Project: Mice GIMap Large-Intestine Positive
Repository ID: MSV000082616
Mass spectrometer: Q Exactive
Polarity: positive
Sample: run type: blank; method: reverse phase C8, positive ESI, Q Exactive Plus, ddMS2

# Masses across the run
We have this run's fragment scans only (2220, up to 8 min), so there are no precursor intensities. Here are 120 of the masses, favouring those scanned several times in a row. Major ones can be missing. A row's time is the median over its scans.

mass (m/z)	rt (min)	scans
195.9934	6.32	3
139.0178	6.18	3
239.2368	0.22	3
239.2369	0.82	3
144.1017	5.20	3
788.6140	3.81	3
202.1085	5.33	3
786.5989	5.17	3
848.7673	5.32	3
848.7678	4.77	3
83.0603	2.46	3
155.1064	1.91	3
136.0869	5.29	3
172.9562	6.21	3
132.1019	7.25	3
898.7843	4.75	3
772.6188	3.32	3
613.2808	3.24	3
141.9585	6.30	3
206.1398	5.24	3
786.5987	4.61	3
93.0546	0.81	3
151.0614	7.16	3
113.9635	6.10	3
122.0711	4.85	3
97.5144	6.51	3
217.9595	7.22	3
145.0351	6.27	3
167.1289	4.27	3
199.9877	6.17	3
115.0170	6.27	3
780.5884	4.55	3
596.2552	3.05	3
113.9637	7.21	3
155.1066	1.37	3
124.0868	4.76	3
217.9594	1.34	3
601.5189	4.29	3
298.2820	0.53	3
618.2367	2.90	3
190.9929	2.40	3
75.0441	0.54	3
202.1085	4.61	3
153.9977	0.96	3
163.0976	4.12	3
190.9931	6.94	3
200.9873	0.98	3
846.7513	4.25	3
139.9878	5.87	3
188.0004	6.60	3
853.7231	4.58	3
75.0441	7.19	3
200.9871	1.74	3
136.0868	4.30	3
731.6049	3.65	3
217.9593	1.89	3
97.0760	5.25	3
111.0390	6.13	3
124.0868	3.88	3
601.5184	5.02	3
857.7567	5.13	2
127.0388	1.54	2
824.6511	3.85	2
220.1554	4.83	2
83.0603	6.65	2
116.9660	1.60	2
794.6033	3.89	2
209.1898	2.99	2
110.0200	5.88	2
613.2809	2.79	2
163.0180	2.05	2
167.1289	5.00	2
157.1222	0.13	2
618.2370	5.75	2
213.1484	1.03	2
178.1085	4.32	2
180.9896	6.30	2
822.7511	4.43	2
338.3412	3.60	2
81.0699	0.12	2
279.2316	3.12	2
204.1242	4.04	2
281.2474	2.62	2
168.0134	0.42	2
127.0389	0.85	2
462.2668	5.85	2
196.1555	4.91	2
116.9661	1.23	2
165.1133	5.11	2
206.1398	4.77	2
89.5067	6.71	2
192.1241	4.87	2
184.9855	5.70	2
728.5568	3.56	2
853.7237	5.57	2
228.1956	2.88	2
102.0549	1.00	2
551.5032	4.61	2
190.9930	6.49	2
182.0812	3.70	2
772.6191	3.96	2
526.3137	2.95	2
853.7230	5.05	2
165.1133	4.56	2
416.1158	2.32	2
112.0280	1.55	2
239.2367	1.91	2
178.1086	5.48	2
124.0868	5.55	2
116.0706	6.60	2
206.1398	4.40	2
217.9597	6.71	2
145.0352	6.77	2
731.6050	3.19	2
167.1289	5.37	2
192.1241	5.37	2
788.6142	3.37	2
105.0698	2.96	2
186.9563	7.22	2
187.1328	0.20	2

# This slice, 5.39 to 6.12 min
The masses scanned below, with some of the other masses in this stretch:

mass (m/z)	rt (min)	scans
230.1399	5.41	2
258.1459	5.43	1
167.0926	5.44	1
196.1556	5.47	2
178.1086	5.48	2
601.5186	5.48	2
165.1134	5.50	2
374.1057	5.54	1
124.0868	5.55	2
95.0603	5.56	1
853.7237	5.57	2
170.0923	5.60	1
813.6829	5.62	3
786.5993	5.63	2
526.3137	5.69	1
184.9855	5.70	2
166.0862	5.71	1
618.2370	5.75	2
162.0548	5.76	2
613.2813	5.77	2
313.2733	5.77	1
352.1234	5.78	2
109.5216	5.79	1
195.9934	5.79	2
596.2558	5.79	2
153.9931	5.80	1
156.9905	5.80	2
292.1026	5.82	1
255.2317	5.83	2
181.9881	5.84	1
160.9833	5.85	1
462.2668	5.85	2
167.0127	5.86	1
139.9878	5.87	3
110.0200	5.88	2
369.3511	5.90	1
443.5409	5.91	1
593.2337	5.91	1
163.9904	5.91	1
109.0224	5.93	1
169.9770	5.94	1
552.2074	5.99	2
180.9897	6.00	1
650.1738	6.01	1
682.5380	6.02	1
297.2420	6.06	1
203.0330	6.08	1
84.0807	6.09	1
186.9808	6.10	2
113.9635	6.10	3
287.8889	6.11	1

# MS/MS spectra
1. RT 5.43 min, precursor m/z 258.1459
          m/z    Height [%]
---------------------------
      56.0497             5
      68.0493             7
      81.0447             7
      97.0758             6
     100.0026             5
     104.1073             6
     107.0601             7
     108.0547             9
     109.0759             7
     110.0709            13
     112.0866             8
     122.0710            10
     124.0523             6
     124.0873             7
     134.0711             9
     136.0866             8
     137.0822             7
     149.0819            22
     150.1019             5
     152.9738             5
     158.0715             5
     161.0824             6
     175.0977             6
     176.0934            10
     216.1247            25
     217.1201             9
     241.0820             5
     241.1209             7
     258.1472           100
Tentative composition C12H16N7+.
Assigned peaks:
- 258.1472 = precursor
- 217.1201 = C10H13N6+ loss of C2H3N
- 216.1247 = C11H14N5+ loss of CH2N2
- 176.0934 = C8H10N5+ loss of C4H6N2
- 175.0977 = C9H11N4+ loss of C3H5N3
- 161.0824 = C8H9N4+ loss of C4H7N3
- 158.0715 = C9H8N3+
- 150.1019 = C8H12N3+
- 149.0819 = C7H9N4+
- 137.0822 = C6H9N4+
- 136.0866 = C7H10N3+
- 134.0711 = C7H8N3+
- 124.0873 = C6H10N3+
- 122.0710 = C6H8N3+
- 112.0866 = C5H10N3+
- 110.0709 = C5H8N3+
- 109.0759 = C6H9N2+
- 108.0547 = C5H6N3+
- 107.0601 = C6H7N2+
- 97.0758 = C5H9N2+
- 81.0447 = C4H5N2+
- 68.0493 = C4H6N+
- 56.0497 = C3H6N+

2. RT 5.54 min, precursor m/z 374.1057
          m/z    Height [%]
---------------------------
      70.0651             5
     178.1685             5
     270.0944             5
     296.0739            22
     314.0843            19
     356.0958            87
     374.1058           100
Likely formula C13H21NO10 ([M+Na]+, ion C13H21NNaO10+).
Assigned peaks:
- 374.1058 = precursor
- 356.0958 = C13H19NNaO9+ loss of H2O
- 314.0843 = C11H17NNaO8+ loss of C2H4O2
- 296.0739 = C11H15NNaO7+ loss of C2H6O3
- 270.0944 = C10H17NNaO6+
- 70.0651 = C4H8N+
Ranked candidates for C13H21NO10 [M+Na]+:
- N-Acetyl-9-O-acetylneuraminic acid, CC(=O)NC1C(O)CC(O)(C(=O)O)OC1C(O)C(O)COC(C)=O (0.21)
- CC(=O)NC1C(OC(C)=O)CC(O)(C(=O)O)OC1C(O)C(O)CO (0.18)
- 7-O-Acetyl-N-acetylneuraminic acid, CC(=O)NC1C(O)CC(O)(C(=O)O)OC1C(OC(C)=O)C(O)CO (0.11)
- CC(=O)N(C(C)=O)C1C(O)CC(O)(C(=O)O)OC1C(O)C(O)CO (0.04)
- something else (0.46)

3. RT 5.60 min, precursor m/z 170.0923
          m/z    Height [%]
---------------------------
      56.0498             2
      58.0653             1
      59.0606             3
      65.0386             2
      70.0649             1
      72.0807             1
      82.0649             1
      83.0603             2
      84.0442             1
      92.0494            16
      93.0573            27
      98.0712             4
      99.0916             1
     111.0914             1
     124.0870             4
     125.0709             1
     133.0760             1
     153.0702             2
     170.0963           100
Losses from the precursor: CH2O2 to 124.0870. Ranked ion formulas (unconfirmed): C7H12N3O2+, score 0.82. Top candidate: [M+H]+ of C7H11N3O2. If C7H12N3O2+: peaks explained: 125.0709 C6H9N2O+, 124.0870 C6H10N3+, 98.0712 C4H8N3+, 92.0494 C6H6N+, 84.0442 C4H6NO+, 83.0603 C4H7N2+, 65.0386 C5H5+, 59.0606 C2H7N2+, 56.0498 C3H6N+.

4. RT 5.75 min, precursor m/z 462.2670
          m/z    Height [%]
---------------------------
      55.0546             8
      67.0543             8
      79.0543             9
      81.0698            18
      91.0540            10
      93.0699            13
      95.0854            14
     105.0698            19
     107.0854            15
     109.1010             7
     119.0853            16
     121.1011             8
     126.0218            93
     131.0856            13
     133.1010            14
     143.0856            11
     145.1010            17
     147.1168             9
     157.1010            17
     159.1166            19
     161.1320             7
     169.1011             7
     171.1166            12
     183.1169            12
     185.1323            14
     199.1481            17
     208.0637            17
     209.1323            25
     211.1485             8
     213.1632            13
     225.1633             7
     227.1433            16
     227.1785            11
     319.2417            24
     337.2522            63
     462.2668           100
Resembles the [M+H-2H2O]+ spectrum of Taurocholic acid (CC(CCC(=O)NCCS(=O)(=O)O)C1CCC2C3C(O)CC4CC(O)CCC4(C)C3CC(O)C12C, m/z 480.2778); the precursor differs by -H2O. Ion formula C26H40NO4S+. Treat the relationship as a lead only.
Assigned peaks:
- 462.2668 = precursor
- 337.2522 = C24H33O+
- 319.2417 = C24H31+
- 227.1785 = C17H23+
- 225.1633 = C17H21+
- 213.1632 = C16H21+
- 211.1485 = C16H19+
- 209.1323 = C16H17+
- 208.0637 = C7H14NO4S+
- 199.1481 = C15H19+
- 185.1323 = C14H17+
- 183.1169 = C14H15+
- 171.1166 = C13H15+
- 169.1011 = C13H13+
- 161.1320 = C12H17+
- 159.1166 = C12H15+
- 157.1010 = C12H13+
- 147.1168 = C11H15+
- 145.1010 = C11H13+
- 143.0856 = C11H11+
- 133.1010 = C10H13+
- 131.0856 = C10H11+
- 126.0218 = C2H8NO3S+
- 121.1011 = C9H13+
- 119.0853 = C9H11+
- 109.1010 = C8H13+
- 107.0854 = C8H11+
- 105.0698 = C8H9+
- 95.0854 = C7H11+
- 93.0699 = C7H9+
- 91.0540 = C7H7+
- 81.0698 = C6H9+
- 79.0543 = C6H7+
- 67.0543 = C5H7+
- 55.0546 = C4H7+

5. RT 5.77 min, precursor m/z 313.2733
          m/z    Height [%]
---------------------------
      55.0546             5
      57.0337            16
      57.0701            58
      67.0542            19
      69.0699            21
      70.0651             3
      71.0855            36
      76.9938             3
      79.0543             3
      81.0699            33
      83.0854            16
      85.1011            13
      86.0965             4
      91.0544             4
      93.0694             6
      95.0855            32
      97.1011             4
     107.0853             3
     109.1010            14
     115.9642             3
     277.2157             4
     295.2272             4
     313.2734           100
Ion formula C19H37O3+; adduct and structure open. Likely class: Glycerolipids.
Assigned peaks:
- 313.2734 = precursor
- 109.1010 = C8H13+
- 107.0853 = C8H11+
- 97.1011 = C7H13+
- 95.0855 = C7H11+
- 93.0694 = C7H9+
- 91.0544 = C7H7+
- 85.1011 = C6H13+
- 83.0854 = C6H11+
- 81.0699 = C6H9+
- 79.0543 = C6H7+
- 71.0855 = C5H11+
- 69.0699 = C5H9+
- 67.0542 = C5H7+
- 57.0701 = C4H9+
- 57.0337 = C3H5O+
- 55.0546 = C4H7+

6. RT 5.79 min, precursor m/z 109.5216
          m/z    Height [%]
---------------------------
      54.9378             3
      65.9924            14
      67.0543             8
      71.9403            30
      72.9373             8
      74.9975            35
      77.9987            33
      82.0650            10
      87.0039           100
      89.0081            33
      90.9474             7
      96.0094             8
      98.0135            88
Unknown.

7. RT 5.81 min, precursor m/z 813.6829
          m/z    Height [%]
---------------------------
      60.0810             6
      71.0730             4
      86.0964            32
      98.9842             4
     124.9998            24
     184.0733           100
[M+H]+ of SM 42:2;O2, C47H93N2O6P (rule-based lipid annotation).
Assigned peaks:
- 184.0733 = C5H15NO4P+
- 124.9998 = C2H6O4P+
- 98.9842 = H4O4P+
- 86.0964 = C5H12N+
- 60.0810 = C3H10N+

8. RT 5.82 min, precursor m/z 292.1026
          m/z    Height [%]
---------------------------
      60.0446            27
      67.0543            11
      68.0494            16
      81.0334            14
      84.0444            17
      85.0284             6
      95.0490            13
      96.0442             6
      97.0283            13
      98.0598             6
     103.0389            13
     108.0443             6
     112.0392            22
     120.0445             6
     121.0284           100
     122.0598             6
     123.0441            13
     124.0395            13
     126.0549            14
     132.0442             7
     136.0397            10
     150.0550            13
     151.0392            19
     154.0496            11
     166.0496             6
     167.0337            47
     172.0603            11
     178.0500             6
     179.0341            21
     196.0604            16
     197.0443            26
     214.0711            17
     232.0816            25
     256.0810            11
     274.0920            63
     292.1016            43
Ion formula C11H18NO8+; adduct and structure open.
Assigned peaks:
- 292.1016 = precursor
- 274.0920 = C11H16NO7+ loss of H2O
- 256.0810 = C11H14NO6+ loss of 2 H2O
- 232.0816 = C9H14NO6+ loss of C2H4O2
- 214.0711 = C9H12NO5+ loss of C2H6O3
- 197.0443 = C9H9O5+
- 196.0604 = C9H10NO4+
- 179.0341 = C9H7O4+
- 178.0500 = C9H8NO3+
- 172.0603 = C7H10NO4+
- 167.0337 = C8H7O4+
- 166.0496 = C8H8NO3+
- 154.0496 = C7H8NO3+
- 151.0392 = C8H7O3+
- 150.0550 = C8H8NO2+
- 136.0397 = C7H6NO2+
- 132.0442 = C8H6NO+
- 126.0549 = C6H8NO2+
- 124.0395 = C6H6NO2+
- 123.0441 = C7H7O2+
- 122.0598 = C7H8NO+
- 121.0284 = C7H5O2+
- 120.0445 = C7H6NO+
- 112.0392 = C5H6NO2+
- 108.0443 = C6H6NO+
- 103.0389 = C4H7O3+
- 98.0598 = C5H8NO+
- 97.0283 = C5H5O2+
- 96.0442 = C5H6NO+
- 95.0490 = C6H7O+
- 85.0284 = C4H5O2+
- 84.0444 = C4H6NO+
- 81.0334 = C5H5O+
- 68.0494 = C4H6N+
- 67.0543 = C5H7+
- 60.0446 = C2H6NO+

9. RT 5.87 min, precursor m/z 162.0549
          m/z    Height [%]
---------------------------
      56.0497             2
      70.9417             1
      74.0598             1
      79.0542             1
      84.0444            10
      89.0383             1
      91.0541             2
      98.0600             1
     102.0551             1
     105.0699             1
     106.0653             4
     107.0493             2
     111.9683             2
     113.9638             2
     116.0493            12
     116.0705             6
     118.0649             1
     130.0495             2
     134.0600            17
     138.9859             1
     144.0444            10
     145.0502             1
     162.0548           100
Likely formula C9H7NO2 ([M+H]+, ion C9H8NO2+).
Assigned peaks:
- 162.0548 = precursor
- 144.0444 = C9H6NO+ loss of H2O
- 134.0600 = C8H8NO+ loss of CO
- 118.0649 = C8H8N+ loss of CO2
- 116.0493 = C8H6N+ loss of CH2O2
- 107.0493 = C7H7O+ loss of C2HNO
- 106.0653 = C7H8N+ loss of C2O2
- 91.0541 = C7H7+ loss of C2HNO2
- 89.0383 = C7H5+ loss of C2H3NO2
- 79.0542 = C6H7+ loss of C3HNO2
Ranked candidates for C9H7NO2 [M+H]+:
- 2,8-Quinolinediol, O=c1ccc2cccc(O)c2[nH]1 (0.07)
- Quinoline-4,8-diol, Oc1ccnc2c(O)cccc12 (0.07)
- 3-hydroxy-1H-quinolin-2-one, O=c1[nH]c2ccccc2cc1O (0.04)
- 4,6-Dihydroxyquinoline, O=c1cc[nH]c2ccc(O)cc12 (0.04)
- 1,5-isoquinolinediol, O=c1[nH]ccc2c(O)cccc12 (0.03)
- something else (0.75)

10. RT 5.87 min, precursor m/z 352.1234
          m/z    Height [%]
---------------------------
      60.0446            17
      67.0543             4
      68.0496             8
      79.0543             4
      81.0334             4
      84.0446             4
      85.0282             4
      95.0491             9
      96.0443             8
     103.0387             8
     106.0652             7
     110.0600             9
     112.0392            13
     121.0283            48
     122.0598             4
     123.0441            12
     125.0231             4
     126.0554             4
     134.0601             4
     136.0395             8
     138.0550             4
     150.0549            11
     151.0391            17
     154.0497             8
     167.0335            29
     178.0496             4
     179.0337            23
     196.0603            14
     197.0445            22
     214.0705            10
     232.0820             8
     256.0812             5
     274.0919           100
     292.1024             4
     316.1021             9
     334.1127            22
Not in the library, but it fragments like Aceneuramic acid (CC(=O)NC(C(O)CC(=O)C(=O)O)C(O)C(O)C(O)CO) offset by +42.0106 = +C2H2O. Formula C13H21NO10, [M+H]+. Treat the relationship as a lead only.
Assigned peaks:
- 334.1127 = C13H20NO9+ loss of H2O
- 316.1021 = C13H18NO8+ loss of 2 H2O
- 292.1024 = C11H18NO8+ loss of C2H4O2
- 274.0919 = C11H16NO7+ loss of C2H6O3
- 256.0812 = C11H14NO6+
- 232.0820 = C9H14NO6+
- 214.0705 = C9H12NO5+
- 179.0337 = C9H7O4+
- 178.0496 = C9H8NO3+
- 167.0335 = C8H7O4+
- 154.0497 = C7H8NO3+
- 151.0391 = C8H7O3+
- 150.0549 = C8H8NO2+
- 138.0550 = C7H8NO2+
- 136.0395 = C7H6NO2+
- 126.0554 = C6H8NO2+
- 125.0231 = C6H5O3+
- 123.0441 = C7H7O2+
- 122.0598 = C7H8NO+
- 121.0283 = C7H5O2+
- 112.0392 = C5H6NO2+
- 110.0600 = C6H8NO+
- 103.0387 = C4H7O3+
- 96.0443 = C5H6NO+
- 95.0491 = C6H7O+
- 85.0282 = C4H5O2+
- 84.0446 = C4H6NO+
- 81.0334 = C5H5O+
- 68.0496 = C4H6N+
- 67.0543 = C5H7+
- 60.0446 = C2H6NO+

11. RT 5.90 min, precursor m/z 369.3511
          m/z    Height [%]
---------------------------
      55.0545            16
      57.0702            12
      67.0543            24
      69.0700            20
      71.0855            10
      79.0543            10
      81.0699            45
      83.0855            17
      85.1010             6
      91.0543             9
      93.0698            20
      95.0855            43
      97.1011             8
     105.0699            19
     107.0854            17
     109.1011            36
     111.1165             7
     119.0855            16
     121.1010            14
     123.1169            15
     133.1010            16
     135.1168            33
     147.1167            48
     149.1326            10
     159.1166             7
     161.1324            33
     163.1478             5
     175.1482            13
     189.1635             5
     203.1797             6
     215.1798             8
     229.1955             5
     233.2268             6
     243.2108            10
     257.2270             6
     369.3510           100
Ion formula C27H45+; adduct and structure open.
Assigned peaks:
- 369.3510 = precursor
- 257.2270 = C19H29+
- 243.2108 = C18H27+
- 233.2268 = C17H29+
- 229.1955 = C17H25+
- 215.1798 = C16H23+
- 203.1797 = C15H23+
- 189.1635 = C14H21+
- 175.1482 = C13H19+
- 163.1478 = C12H19+
- 161.1324 = C12H17+
- 159.1166 = C12H15+
- 149.1326 = C11H17+
- 147.1167 = C11H15+
- 135.1168 = C10H15+
- 133.1010 = C10H13+
- 123.1169 = C9H15+
- 121.1010 = C9H13+
- 119.0855 = C9H11+
- 111.1165 = C8H15+
- 109.1011 = C8H13+
- 107.0854 = C8H11+
- 105.0699 = C8H9+
- 97.1011 = C7H13+
- 95.0855 = C7H11+
- 93.0698 = C7H9+
- 91.0543 = C7H7+
- 85.1010 = C6H13+
- 83.0855 = C6H11+
- 81.0699 = C6H9+
- 79.0543 = C6H7+
- 71.0855 = C5H11+
- 69.0700 = C5H9+
- 67.0543 = C5H7+
- 57.0702 = C4H9+
- 55.0545 = C4H7+

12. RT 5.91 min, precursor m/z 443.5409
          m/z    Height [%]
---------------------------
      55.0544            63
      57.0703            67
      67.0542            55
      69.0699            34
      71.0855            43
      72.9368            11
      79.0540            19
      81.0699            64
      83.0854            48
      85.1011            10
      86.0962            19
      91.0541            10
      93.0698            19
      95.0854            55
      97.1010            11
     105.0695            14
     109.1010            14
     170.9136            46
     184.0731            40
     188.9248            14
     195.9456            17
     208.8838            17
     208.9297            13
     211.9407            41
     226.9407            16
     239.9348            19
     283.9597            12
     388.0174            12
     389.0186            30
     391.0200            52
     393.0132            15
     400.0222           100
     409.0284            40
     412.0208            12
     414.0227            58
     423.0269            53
Low-mass fragments fit 109.1010 C8H13+, 105.0695 C8H9+, 97.1010 C7H13+, 95.0854 C7H11+, 93.0698 C7H9+, 91.0541 C7H7+, 86.0962 C5H12N+, 85.1011 C6H13+, 83.0854 C6H11+, 81.0699 C6H9+, 79.0540 C6H7+, 71.0855 C5H11+, 69.0699 C5H9+, 67.0542 C5H7+, 57.0703 C4H9+, 55.0544 C4H7+.

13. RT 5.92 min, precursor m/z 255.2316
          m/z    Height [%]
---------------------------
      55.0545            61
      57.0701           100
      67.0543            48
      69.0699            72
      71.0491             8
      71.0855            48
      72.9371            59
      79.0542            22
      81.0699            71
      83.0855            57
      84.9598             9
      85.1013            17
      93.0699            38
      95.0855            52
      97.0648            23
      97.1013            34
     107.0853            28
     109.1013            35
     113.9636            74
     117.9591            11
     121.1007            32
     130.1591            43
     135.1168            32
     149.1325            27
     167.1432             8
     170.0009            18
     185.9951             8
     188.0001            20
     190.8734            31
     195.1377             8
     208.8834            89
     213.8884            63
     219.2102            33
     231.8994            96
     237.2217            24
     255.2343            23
Ion formula C16H31O2+; adduct and structure open.
Assigned peaks:
- 255.2343 = precursor
- 237.2217 = C16H29O+ loss of H2O
- 219.2102 = C16H27+ loss of 2 H2O
- 167.1432 = C11H19O+ loss of C5H12O
- 135.1168 = C10H15+
- 121.1007 = C9H13+
- 109.1013 = C8H13+
- 107.0853 = C8H11+
- 97.1013 = C7H13+
- 97.0648 = C6H9O+
- 95.0855 = C7H11+
- 93.0699 = C7H9+
- 85.1013 = C6H13+
- 83.0855 = C6H11+
- 81.0699 = C6H9+
- 79.0542 = C6H7+
- 71.0855 = C5H11+
- 71.0491 = C4H7O+
- 69.0699 = C5H9+
- 67.0543 = C5H7+
- 57.0701 = C4H9+
- 55.0545 = C4H7+

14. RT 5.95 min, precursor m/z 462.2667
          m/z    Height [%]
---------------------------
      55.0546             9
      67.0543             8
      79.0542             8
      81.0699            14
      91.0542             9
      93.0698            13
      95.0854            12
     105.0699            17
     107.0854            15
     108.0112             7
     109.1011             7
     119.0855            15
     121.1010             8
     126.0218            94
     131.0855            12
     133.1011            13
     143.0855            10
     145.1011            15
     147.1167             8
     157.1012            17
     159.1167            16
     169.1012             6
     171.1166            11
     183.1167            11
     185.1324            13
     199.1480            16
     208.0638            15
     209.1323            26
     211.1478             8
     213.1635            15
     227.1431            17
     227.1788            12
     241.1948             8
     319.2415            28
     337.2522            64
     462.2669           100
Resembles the [M+H-2H2O]+ spectrum of Taurocholic acid (CC(CCC(=O)NCCS(=O)(=O)O)C1CCC2C3C(O)CC4CC(O)CCC4(C)C3CC(O)C12C, m/z 480.2778); the precursor differs by -H2O. That gives C26H40NO4S+.
Assigned peaks:
- 462.2669 = precursor
- 337.2522 = C24H33O+
- 319.2415 = C24H31+
- 241.1948 = C18H25+
- 227.1788 = C17H23+
- 213.1635 = C16H21+
- 211.1478 = C16H19+
- 209.1323 = C16H17+
- 208.0638 = C7H14NO4S+
- 199.1480 = C15H19+
- 185.1324 = C14H17+
- 183.1167 = C14H15+
- 171.1166 = C13H15+
- 169.1012 = C13H13+
- 159.1167 = C12H15+
- 157.1012 = C12H13+
- 147.1167 = C11H15+
- 145.1011 = C11H13+
- 143.0855 = C11H11+
- 133.1011 = C10H13+
- 131.0855 = C10H11+
- 126.0218 = C2H8NO3S+
- 121.1010 = C9H13+
- 119.0855 = C9H11+
- 109.1011 = C8H13+
- 108.0112 = C2H6NO2S+
- 107.0854 = C8H11+
- 105.0699 = C8H9+
- 95.0854 = C7H11+
- 93.0698 = C7H9+
- 91.0542 = C7H7+
- 81.0699 = C6H9+
- 79.0542 = C6H7+
- 67.0543 = C5H7+
- 55.0546 = C4H7+

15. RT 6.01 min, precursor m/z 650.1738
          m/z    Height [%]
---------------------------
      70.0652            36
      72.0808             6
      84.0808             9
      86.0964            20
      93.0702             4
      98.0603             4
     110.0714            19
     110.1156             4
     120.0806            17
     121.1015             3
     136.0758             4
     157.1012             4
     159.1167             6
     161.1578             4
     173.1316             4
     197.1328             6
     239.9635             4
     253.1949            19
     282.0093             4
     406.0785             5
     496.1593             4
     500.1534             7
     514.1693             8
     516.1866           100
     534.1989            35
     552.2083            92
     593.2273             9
Low-mass fragments fit 159.1167 C12H15+, 120.0806 C8H10N+, 110.0714 C5H8N3+, 86.0964 C5H12N+, 84.0808 C5H10N+, 72.0808 C4H10N+, 70.0652 C4H8N+. Often a marker: 120.0806 (phenylalanine immonium), 110.0714 (histidine immonium), 86.0964 (leucine or isoleucine immonium); isomers are possible.

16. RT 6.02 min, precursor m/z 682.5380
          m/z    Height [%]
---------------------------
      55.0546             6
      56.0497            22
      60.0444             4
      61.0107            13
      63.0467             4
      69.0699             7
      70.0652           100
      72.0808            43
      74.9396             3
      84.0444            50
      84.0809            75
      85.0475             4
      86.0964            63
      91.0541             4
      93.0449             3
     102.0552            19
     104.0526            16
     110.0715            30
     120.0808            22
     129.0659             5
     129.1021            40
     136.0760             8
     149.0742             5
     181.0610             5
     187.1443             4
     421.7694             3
Low-mass fragments fit 136.0760 C8H10NO+, 129.1021 C6H13N2O+, 129.0659 C5H9N2O2+, 120.0808 C8H10N+, 110.0715 C5H8N3+, 102.0552 C4H8NO2+, 86.0964 C5H12N+, 84.0809 C5H10N+, 84.0444 C4H6NO+, 72.0808 C4H10N+, 70.0652 C4H8N+, 69.0699 C5H9+, 56.0497 C3H6N+, 55.0546 C4H7+. Often a marker: 120.0808 (phenylalanine immonium), 110.0715 (histidine immonium), 86.0964 (leucine or isoleucine immonium); isomers are possible.

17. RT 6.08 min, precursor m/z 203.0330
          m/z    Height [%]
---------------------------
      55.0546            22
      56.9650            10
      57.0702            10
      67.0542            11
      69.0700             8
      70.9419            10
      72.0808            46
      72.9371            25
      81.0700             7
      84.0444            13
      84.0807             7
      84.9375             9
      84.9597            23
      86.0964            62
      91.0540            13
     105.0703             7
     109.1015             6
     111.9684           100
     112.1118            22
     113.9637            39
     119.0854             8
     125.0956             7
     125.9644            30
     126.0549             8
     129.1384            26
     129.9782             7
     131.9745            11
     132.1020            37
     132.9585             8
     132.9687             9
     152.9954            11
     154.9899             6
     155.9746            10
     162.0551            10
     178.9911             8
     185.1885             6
Low-mass fragments fit 126.0549 C6H8NO2+, 91.0540 C7H7+, 84.0444 C4H6NO+, 67.0542 C5H7+.

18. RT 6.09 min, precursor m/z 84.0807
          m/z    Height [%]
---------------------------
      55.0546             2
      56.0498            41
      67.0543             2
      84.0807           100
Ion formula C5H10N+; adduct and structure open.
Assigned peaks:
- 84.0807 = precursor
- 67.0543 = C5H7+ loss of NH3
- 56.0498 = C3H6N+ loss of C2H4
- 55.0546 = C4H7+ loss of CH3N
Ranked candidates:
- Prolinol, OCC1CCCN1 as [M+H-H2O]+ (0.19)
- piperidin-3-ol, OC1CCCNC1 as [M+H-H2O]+ (0.10)
- Tetrahydropyridine, C1=CNCCC1 as [M+H]+ (0.05)
- something else (0.66)

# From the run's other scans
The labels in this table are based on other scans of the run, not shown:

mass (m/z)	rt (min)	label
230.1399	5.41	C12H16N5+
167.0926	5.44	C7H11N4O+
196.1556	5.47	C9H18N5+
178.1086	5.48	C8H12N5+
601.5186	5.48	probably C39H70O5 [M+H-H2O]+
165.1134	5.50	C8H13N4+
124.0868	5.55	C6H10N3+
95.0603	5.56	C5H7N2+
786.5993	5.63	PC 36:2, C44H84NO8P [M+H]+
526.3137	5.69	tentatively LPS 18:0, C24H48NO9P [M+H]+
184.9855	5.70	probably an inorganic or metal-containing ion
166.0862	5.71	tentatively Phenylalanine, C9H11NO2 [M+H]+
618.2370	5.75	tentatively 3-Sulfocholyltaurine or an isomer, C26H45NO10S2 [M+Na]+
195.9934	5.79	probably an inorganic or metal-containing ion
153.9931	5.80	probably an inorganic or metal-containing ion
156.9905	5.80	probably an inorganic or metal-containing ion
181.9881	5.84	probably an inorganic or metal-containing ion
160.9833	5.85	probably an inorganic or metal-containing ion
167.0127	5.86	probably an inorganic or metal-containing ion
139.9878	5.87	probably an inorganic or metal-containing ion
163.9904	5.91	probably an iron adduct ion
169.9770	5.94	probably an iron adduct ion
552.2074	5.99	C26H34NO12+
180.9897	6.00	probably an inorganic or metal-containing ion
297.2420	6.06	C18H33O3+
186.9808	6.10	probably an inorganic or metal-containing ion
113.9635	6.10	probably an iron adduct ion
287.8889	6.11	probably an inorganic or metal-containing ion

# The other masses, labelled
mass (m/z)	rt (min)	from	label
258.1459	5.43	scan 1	tentatively C12H16N7+
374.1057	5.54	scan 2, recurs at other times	probably C13H21NO10 [M+Na]+ (perhaps background, or a peak's tail)
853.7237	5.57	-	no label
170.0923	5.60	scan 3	no label
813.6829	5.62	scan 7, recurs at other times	SM 42:2;O2, C47H93N2O6P [M+H]+ (perhaps background, or a peak's tail)
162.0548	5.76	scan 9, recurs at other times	probably C9H7NO2 [M+H]+ (perhaps background, or a peak's tail)
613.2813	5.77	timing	probably [M+NH4]+ of the molecule that gives 618.2370 (tentatively 3-Sulfocholyltaurine or an isomer)
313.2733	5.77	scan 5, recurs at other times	C19H37O3+ (perhaps background, or a peak's tail)
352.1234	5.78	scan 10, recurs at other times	probably C13H21NO10 [M+H]+ (perhaps background, or a peak's tail)
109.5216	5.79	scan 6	no label
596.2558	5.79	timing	probably [M+H]+ of the molecule that gives 618.2370 (tentatively 3-Sulfocholyltaurine or an isomer)
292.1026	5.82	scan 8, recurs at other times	C11H18NO8+ (perhaps background, or a peak's tail)
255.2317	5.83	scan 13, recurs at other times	C16H31O2+ (perhaps background, or a peak's tail)
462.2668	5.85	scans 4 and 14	C26H40NO4S+
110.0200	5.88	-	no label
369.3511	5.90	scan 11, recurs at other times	C27H45+ (perhaps background, or a peak's tail)
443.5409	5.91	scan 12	no label
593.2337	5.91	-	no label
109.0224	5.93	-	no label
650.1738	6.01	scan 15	no label
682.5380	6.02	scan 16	no label
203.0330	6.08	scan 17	no label
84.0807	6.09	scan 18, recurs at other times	C5H10N+ (perhaps background, or a peak's tail)

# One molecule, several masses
- At 5.75 min, 3 masses probably come from one molecule, tentatively 3-Sulfocholyltaurine or an isomer (C26H45NO10S2): 618.2370 [M+Na]+, 596.2558 [M+H]+ and 613.2813 [M+NH4]+.